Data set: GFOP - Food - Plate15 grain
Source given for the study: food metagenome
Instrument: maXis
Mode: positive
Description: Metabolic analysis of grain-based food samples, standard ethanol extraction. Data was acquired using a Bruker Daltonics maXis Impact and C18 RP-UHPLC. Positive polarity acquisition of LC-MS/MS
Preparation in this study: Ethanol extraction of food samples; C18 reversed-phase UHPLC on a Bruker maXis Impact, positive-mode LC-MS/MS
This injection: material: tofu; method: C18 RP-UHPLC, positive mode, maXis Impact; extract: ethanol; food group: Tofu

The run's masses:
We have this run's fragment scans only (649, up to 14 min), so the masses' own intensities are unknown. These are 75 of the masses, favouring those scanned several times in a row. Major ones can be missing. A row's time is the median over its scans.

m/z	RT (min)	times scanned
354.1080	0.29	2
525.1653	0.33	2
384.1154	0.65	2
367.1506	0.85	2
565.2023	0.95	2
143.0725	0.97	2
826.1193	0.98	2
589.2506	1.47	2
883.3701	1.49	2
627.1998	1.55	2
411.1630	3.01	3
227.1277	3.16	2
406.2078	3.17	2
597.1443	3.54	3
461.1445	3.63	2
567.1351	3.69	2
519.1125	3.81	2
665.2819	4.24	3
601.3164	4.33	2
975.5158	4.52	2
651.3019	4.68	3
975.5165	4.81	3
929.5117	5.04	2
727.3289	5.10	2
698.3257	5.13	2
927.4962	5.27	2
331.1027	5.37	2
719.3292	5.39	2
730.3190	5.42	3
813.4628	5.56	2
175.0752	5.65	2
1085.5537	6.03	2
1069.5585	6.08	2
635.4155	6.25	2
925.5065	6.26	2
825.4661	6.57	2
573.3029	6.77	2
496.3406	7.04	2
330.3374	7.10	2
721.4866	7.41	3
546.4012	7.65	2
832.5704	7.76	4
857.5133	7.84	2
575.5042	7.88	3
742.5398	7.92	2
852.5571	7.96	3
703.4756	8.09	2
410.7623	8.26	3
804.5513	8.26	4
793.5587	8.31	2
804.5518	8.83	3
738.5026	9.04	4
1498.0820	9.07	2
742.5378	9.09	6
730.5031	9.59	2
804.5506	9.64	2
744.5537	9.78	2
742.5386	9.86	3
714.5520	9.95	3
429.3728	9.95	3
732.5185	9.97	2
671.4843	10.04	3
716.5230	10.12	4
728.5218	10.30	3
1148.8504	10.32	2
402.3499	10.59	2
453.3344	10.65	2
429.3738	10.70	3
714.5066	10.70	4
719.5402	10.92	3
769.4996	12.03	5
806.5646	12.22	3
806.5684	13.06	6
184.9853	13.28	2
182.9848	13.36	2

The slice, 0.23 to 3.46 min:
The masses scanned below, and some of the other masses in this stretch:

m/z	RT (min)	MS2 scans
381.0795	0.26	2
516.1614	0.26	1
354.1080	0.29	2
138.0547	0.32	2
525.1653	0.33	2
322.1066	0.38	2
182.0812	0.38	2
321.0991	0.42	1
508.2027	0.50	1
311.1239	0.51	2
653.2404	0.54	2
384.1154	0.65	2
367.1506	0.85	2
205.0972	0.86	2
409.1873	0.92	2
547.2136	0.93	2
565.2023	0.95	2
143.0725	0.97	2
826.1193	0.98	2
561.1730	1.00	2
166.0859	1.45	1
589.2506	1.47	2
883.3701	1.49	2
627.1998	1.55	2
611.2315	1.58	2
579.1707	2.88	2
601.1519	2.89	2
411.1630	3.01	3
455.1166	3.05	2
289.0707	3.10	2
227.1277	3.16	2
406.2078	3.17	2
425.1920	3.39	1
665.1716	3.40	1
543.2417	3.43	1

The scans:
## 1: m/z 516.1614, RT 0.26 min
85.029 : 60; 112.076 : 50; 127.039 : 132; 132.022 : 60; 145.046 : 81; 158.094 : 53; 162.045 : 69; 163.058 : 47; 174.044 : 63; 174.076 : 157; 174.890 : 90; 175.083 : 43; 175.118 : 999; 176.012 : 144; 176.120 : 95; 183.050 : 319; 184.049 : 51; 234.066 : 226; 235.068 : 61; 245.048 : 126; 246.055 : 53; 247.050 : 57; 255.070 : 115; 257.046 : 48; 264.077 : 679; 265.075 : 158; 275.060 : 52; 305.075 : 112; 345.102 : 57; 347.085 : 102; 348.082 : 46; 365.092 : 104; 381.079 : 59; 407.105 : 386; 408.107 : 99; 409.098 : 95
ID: Low-mass fragments fit 127.039 C6H7O3+, 85.029 C4H5O2+.

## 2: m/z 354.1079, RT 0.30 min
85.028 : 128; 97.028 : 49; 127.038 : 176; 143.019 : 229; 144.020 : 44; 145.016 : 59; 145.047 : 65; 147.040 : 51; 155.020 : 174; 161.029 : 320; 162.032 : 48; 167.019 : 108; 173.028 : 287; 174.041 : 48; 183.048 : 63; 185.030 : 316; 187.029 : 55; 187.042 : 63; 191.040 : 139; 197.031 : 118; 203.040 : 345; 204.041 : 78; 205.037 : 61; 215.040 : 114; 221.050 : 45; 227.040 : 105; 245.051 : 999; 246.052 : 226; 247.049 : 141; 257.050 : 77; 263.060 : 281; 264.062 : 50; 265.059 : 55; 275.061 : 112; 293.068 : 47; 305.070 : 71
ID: Formula candidates: C16H18F2N3O2S+, score 0.86. The first would be C16H17F2N3O2S as [M+H]+. If C16H18F2N3O2S+: fragments: 183.048 C9H11O2S+, 145.047 C7H10FS+, 127.038 C4H9F2S+, 97.028 C5H5O2+, 85.028 C4H5O2+.

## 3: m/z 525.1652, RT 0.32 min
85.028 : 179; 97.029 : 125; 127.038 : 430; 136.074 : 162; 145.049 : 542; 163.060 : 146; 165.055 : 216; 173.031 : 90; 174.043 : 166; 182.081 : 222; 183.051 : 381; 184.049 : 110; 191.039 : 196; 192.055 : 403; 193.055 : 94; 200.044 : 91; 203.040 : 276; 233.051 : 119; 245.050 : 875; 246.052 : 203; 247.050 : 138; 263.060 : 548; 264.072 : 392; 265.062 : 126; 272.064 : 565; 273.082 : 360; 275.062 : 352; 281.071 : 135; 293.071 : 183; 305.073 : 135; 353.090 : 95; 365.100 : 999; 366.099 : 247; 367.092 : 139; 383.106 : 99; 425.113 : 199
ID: Low-mass fragments fit 163.060 C6H11O5+, 85.028 C4H5O2+.

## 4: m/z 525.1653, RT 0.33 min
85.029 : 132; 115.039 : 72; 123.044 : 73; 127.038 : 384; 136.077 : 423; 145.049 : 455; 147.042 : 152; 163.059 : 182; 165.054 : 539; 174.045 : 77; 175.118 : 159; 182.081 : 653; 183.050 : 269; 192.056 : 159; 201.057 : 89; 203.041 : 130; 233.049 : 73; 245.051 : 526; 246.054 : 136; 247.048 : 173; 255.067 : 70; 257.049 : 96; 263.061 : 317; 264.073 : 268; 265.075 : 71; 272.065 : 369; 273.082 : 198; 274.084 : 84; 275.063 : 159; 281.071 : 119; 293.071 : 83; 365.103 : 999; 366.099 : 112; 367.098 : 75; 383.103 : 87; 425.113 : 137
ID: Low-mass fragments fit 145.049 C6H9O4+, 123.044 C7H7O2+, 115.039 C5H7O3+, 85.029 C4H5O2+.

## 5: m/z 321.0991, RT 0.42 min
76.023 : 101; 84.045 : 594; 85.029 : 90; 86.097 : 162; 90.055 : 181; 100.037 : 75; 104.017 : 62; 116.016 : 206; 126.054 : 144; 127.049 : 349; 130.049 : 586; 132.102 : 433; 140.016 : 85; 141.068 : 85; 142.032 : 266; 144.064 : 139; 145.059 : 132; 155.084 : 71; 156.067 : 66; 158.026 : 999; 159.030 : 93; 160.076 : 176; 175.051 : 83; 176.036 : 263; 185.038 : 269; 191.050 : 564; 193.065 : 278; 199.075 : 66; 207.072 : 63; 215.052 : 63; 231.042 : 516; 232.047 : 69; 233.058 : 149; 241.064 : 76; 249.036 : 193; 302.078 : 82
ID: Low-mass fragments fit 130.049 C5H8NO3+, 90.055 C3H8NO2+, 86.097 C5H12N+, 85.029 C4H5O2+, 84.045 C4H6NO+. Often a marker: 86.097 (leucine or isoleucine immonium), 84.045 (glutamate or glutamine fragment); isomers are possible.

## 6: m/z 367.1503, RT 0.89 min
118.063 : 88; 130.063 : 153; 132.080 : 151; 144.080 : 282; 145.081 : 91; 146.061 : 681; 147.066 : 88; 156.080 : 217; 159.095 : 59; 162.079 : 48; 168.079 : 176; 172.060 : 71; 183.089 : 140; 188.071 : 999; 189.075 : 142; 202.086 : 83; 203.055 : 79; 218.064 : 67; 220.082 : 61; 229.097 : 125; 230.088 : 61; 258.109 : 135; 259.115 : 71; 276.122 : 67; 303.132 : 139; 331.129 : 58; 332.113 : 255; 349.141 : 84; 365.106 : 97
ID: [M+H]+ of C17H22N2O7, probably 1-beta-D-Glucopyranosyl-L-tryptophan, NC(Cc1cn(C2OC(CO)C(O)C(O)C2O)c2ccccc12)C(=O)O. (p = 0.70). Likely class: Nucleoside and nucleotide analogues.
Fragment ions: m/z 132.080 C9H10N+; m/z 144.080 C10H10N+; m/z 146.061 C9H8NO+; m/z 156.080 C11H10N+; m/z 168.079 C9H12O3+•; m/z 172.060 C7H10NO4+ (loss of C10H13NO3); m/z 183.089 C9H13NO3+•; m/z 188.071 C11H10NO2+ (loss of C6H13NO5); m/z 202.086 C12H12NO2+ (loss of C5H11NO5); m/z 203.055 C8H11O6+ (loss of C9H12N2O); m/z 220.082 C8H14NO6+ (loss of C9H9NO); m/z 229.097 C13H13N2O2+ (loss of C4H10O5); m/z 276.122 C15H18NO4+ (loss of C2H5NO3); m/z 303.132 C13H21NO7+•; m/z 331.129 C17H19N2O5+ (loss of 2 H2O); m/z 332.113 C17H18NO6+ (loss of H2O + NH3)
Chance of each structure for C17H22N2O7 [M+H]+: 0.70 1-beta-D-Glucopyranosyl-L-tryptophan, NC(Cc1cn(C2OC(CO)C(O)C(O)C2O)c2ccccc12)C(=O)O; 0.09 Tryptophan 2-C-mannoside, NC(Cc1c(C2OC(CO)C(O)C(O)C2O)[nH]c2ccccc12)C(=O)O; 0.21 none of these

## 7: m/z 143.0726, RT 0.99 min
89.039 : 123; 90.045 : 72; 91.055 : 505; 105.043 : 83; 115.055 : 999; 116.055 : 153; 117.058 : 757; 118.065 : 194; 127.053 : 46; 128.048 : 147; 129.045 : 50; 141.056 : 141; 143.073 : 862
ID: Low-mass fragments fit 91.055 C7H7+, 89.039 C7H5+. Often a marker: 91.055 (benzyl or tropylium); isomers are possible.

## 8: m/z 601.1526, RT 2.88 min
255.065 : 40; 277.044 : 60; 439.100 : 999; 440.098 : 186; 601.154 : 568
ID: C27H30NaO14+; most likely C27H30O14 as [M+Na]+. No structure assigned. Another ion of the same compound would help confirm this. (p = 0.88).
Fragment ions: m/z 255.065 C15H11O4+; m/z 439.100 C21H20NaO9+ (loss of C6H10O5); m/z 601.154 C27H30NaO14+ precursor

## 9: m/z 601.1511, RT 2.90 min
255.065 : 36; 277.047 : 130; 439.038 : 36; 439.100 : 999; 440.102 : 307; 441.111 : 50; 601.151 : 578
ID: C27H30NaO14+; most likely C27H30O14 as [M+Na]+. No structure assigned. Another ion of the same compound would help confirm this. (p = 0.85).
Fragment ions: m/z 277.047 C15H10NaO4+; m/z 439.100 C21H20NaO9+ (loss of C6H10O5); m/z 601.151 C27H30NaO14+ precursor

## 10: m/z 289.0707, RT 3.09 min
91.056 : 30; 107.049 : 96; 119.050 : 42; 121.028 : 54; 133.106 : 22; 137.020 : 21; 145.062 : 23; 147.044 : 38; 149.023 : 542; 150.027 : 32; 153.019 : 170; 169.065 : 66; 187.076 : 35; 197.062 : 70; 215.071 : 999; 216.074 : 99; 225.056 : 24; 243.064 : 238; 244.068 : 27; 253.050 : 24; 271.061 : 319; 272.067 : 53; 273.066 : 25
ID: [M+H]+ of C15H12O6, probably Dihydrokaempferol, O=C1c2c(O)cc(O)cc2OC(c2ccc(O)cc2)C1O. (p = 0.72). Likely class: Flavonoids.
Fragment ions: m/z 107.049 C7H7O+ (loss of C8H6O5); m/z 119.050 C8H7O+ (loss of C7H6O5); m/z 121.028 C7H5O2+ (loss of C8H8O4); m/z 149.023 C8H5O3+ (loss of C7H8O3); m/z 153.019 C7H5O4+ (loss of C8H8O2); m/z 169.065 C12H9O+ (loss of C3H4O5); m/z 215.071 C13H11O3+ (loss of C2H2O3); m/z 271.061 C15H11O5+ (loss of H2O)
Chance of each structure for C15H12O6 [M+H]+: 0.72 Dihydrokaempferol, O=C1c2c(O)cc(O)cc2OC(c2ccc(O)cc2)C1O; 0.28 none of these

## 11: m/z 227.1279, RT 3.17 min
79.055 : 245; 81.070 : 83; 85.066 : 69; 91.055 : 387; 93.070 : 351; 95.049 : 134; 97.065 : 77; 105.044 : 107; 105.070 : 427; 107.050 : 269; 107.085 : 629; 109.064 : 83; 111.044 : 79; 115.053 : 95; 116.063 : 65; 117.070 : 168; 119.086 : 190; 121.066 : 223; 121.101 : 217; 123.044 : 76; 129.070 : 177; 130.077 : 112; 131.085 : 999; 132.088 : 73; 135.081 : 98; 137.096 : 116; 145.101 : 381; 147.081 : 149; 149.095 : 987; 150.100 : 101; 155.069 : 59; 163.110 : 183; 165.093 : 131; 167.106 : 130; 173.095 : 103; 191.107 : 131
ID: C12H18O4, seen as [M+H]+. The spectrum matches 12-hydroxyjasmonic acid, C(C=CCC1C(=O)CCC1CC(=O)O)CO (MSI level 2). Class: Lipids and lipid-like molecules / Fatty Acyls.
Fragment ions: m/z 81.070 C6H9+ (loss of C6H10O4); m/z 91.055 C7H7+ (loss of C5H12O4); m/z 93.070 C7H9+ (loss of C5H10O4); m/z 95.049 C6H7O+ (loss of C6H12O3); m/z 97.065 C6H9O+ (loss of C6H10O3); m/z 105.070 C8H9+ (loss of C4H10O4); m/z 107.050 C7H7O+ (loss of C5H12O3); m/z 107.085 C8H11+ (loss of C4H8O4); m/z 109.064 C7H9O+ (loss of C5H10O3); m/z 111.044 C6H7O2+ (loss of C6H12O2); m/z 115.053 C9H7+; m/z 117.070 C9H9+; m/z 119.086 C9H11+ (loss of C3H8O4); m/z 121.101 C9H13+ (loss of C3H6O4); m/z 129.070 C10H9+; m/z 130.077 C10H10+•; m/z 131.085 C10H11+; m/z 137.096 C9H13O+ (loss of C3H6O3); m/z 145.101 C11H13+; m/z 147.081 C10H11O+; m/z 149.095 C10H13O+ (loss of C2H6O3); m/z 155.069 C8H11O3+ from *CC1C(=O)CCC1CC(=O)O; m/z 167.106 C10H15O2+ from *C1CCC(=O)C1CC=CCCO; m/z 173.095 C12H13O+ (loss of 3 H2O); m/z 191.107 C12H15O2+ (loss of 2 H2O)

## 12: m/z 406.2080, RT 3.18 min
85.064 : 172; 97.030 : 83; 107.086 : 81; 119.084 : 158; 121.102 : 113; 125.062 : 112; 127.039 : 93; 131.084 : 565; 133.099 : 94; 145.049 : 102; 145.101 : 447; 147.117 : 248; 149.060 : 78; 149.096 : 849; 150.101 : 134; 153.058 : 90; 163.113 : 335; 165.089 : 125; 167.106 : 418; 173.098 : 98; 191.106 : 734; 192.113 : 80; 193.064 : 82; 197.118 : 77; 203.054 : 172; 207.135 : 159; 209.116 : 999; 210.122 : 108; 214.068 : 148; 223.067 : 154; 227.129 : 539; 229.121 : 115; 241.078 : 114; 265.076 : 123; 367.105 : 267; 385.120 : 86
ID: Likely 12:4+3O fatty acyl hexoside, O=C(O)CC1CCC(=O)C1CC=CCCOC1OC(CO)C(O)C(O)C1O or a close isomer (C18H28O9, [M+NH4]+). (p = 0.70). Likely class: Fatty Acyls.
Fragment ions: m/z 107.086 C8H11+; m/z 127.039 C6H7O3+; m/z 145.049 C6H9O4+; m/z 145.101 C11H13+; m/z 147.117 C11H15+; m/z 149.060 C9H9O2+; m/z 149.096 C10H13O+; m/z 167.106 C10H15O2+; m/z 191.106 C12H15O2+; m/z 203.054 C8H11O6+; m/z 209.116 C12H17O3+ (loss of C6H15NO6)
Chance of each structure for C18H28O9 [M+NH4]+: 0.11 12:4+3O fatty acyl hexoside, O=C(O)CC1CCC(=O)C1CC=CCCOC1OC(CO)C(O)C(O)C1O; 0.06 CC=CC(CC1C(=O)CCC1CC(=O)O)OC1OC(CO)C(O)C(O)C1O; 0.04 beta-Glucopyranosyl-11-hydroxyjasmonic acid, CC(C=CCC1C(=O)CCC1CC(=O)O)OC1OC(CO)C(O)C(O)C1O; 0.03 O=C(O)CC1CCC(=O)C1CC=CCCOC1C(CO)OC(O)C(O)C1O; 0.76 none of these

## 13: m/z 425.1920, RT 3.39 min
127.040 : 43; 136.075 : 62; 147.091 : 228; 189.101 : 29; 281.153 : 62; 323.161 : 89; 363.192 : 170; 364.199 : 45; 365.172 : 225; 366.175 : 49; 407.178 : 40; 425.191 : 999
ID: Losses from the precursor: C2H4O2 to 365.172. Low-mass fragments fit 147.091 C9H11N2+.

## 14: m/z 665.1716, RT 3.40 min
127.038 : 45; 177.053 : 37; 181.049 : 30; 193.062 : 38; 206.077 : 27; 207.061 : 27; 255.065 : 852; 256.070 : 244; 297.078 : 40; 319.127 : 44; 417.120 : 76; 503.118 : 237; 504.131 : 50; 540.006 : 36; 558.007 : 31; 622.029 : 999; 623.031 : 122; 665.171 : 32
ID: C30H33O17+; most likely C30H32O17 as [M+H]+. No structure assigned. Some main peaks are unassigned, so the spectrum may be mixed.

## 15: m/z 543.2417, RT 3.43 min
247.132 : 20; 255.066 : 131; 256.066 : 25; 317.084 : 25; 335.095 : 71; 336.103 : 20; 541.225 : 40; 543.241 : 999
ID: Ion formula probably C24H40NaO12+. Another ion of the same compound would help confirm this.

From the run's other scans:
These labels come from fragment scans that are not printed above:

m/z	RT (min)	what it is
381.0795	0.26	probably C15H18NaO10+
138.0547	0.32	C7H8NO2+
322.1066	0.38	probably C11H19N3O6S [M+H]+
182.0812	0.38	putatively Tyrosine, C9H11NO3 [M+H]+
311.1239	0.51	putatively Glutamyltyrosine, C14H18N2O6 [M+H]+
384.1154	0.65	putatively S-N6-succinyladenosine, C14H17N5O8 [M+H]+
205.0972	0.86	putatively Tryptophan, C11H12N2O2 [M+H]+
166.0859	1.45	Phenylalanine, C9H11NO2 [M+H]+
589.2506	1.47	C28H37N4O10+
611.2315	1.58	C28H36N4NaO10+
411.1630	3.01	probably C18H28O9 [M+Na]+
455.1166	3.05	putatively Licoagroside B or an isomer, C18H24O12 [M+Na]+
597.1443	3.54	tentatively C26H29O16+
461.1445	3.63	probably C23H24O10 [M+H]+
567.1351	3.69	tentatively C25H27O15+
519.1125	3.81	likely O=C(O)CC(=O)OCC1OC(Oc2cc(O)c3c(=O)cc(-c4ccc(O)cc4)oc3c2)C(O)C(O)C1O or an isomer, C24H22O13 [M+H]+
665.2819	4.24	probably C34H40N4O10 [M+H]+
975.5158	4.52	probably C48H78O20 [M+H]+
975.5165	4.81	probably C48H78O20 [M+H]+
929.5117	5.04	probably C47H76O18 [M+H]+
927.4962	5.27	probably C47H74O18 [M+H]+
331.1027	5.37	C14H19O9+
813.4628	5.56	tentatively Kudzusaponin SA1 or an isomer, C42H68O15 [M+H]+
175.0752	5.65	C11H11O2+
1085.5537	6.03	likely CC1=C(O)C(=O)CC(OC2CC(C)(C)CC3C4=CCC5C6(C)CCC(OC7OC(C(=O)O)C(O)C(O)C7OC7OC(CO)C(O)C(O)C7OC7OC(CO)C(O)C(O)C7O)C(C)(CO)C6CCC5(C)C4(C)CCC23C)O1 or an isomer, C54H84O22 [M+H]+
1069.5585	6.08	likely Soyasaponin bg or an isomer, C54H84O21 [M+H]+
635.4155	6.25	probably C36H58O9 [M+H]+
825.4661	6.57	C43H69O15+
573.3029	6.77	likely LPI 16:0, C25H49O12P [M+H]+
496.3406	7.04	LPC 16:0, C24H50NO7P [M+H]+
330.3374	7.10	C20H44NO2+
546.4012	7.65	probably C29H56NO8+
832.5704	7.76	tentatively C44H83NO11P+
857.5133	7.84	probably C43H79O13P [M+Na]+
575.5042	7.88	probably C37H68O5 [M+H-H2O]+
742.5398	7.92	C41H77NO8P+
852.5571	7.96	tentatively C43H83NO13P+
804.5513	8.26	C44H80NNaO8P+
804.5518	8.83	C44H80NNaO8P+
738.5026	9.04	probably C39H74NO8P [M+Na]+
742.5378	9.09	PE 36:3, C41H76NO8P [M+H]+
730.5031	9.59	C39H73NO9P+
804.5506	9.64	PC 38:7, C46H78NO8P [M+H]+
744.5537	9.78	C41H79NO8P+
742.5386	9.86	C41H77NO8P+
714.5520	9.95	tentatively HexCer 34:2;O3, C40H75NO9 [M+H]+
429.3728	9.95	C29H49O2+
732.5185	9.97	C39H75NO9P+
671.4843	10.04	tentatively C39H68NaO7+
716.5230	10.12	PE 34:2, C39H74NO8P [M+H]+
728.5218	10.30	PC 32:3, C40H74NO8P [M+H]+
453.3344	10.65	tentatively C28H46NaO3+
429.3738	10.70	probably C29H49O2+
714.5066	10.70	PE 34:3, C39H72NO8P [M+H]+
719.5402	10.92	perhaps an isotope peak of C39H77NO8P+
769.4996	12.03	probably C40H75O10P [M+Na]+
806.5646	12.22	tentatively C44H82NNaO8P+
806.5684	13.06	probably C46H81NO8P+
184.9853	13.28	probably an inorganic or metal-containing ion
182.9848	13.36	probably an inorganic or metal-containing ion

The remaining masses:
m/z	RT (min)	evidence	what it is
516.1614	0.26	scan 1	unknown
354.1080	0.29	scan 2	unknown
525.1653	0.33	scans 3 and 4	unknown
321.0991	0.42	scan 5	unknown
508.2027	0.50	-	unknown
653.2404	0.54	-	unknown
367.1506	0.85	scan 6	likely 1-beta-D-Glucopyranosyl-L-tryptophan, C17H22N2O7 [M+H]+
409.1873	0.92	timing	probably [2M+H]+ of the molecule that gives 205.0972 (putatively Tryptophan)
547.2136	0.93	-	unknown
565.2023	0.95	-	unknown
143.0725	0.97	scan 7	unknown
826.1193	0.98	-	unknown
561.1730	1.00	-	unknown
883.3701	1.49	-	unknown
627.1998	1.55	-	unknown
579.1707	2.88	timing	probably [M+H]+ of the molecule that gives 601.1519 (C27H30O14)
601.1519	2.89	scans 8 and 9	probably C27H30O14 [M+Na]+
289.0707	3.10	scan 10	likely Dihydrokaempferol, C15H12O6 [M+H]+
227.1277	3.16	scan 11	putatively 12-hydroxyjasmonic acid, C12H18O4 [M+H]+
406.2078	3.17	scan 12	likely 12:4+3O fatty acyl hexoside or an isomer, C18H28O9 [M+NH4]+
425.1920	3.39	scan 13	unknown
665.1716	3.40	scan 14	probably C30H32O17 [M+H]+ (the spectrum may be mixed)
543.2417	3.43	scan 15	tentatively C24H40NaO12+
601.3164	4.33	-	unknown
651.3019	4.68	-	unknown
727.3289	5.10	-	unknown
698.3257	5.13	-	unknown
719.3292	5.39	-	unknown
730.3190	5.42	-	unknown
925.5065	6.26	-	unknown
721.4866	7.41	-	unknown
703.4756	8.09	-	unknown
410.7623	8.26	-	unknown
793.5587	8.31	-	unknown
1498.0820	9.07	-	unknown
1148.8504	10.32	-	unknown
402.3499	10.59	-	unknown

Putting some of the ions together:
- At 0.86 min, 2 masses probably come from one molecule, putatively Tryptophan (C11H12N2O2): 205.0972 [M+H]+ and 409.1873 [2M+H]+.
- At 2.89 min, 2 masses probably come from one molecule, C27H30O14: 601.1519 [M+Na]+ and 579.1707 [M+H]+.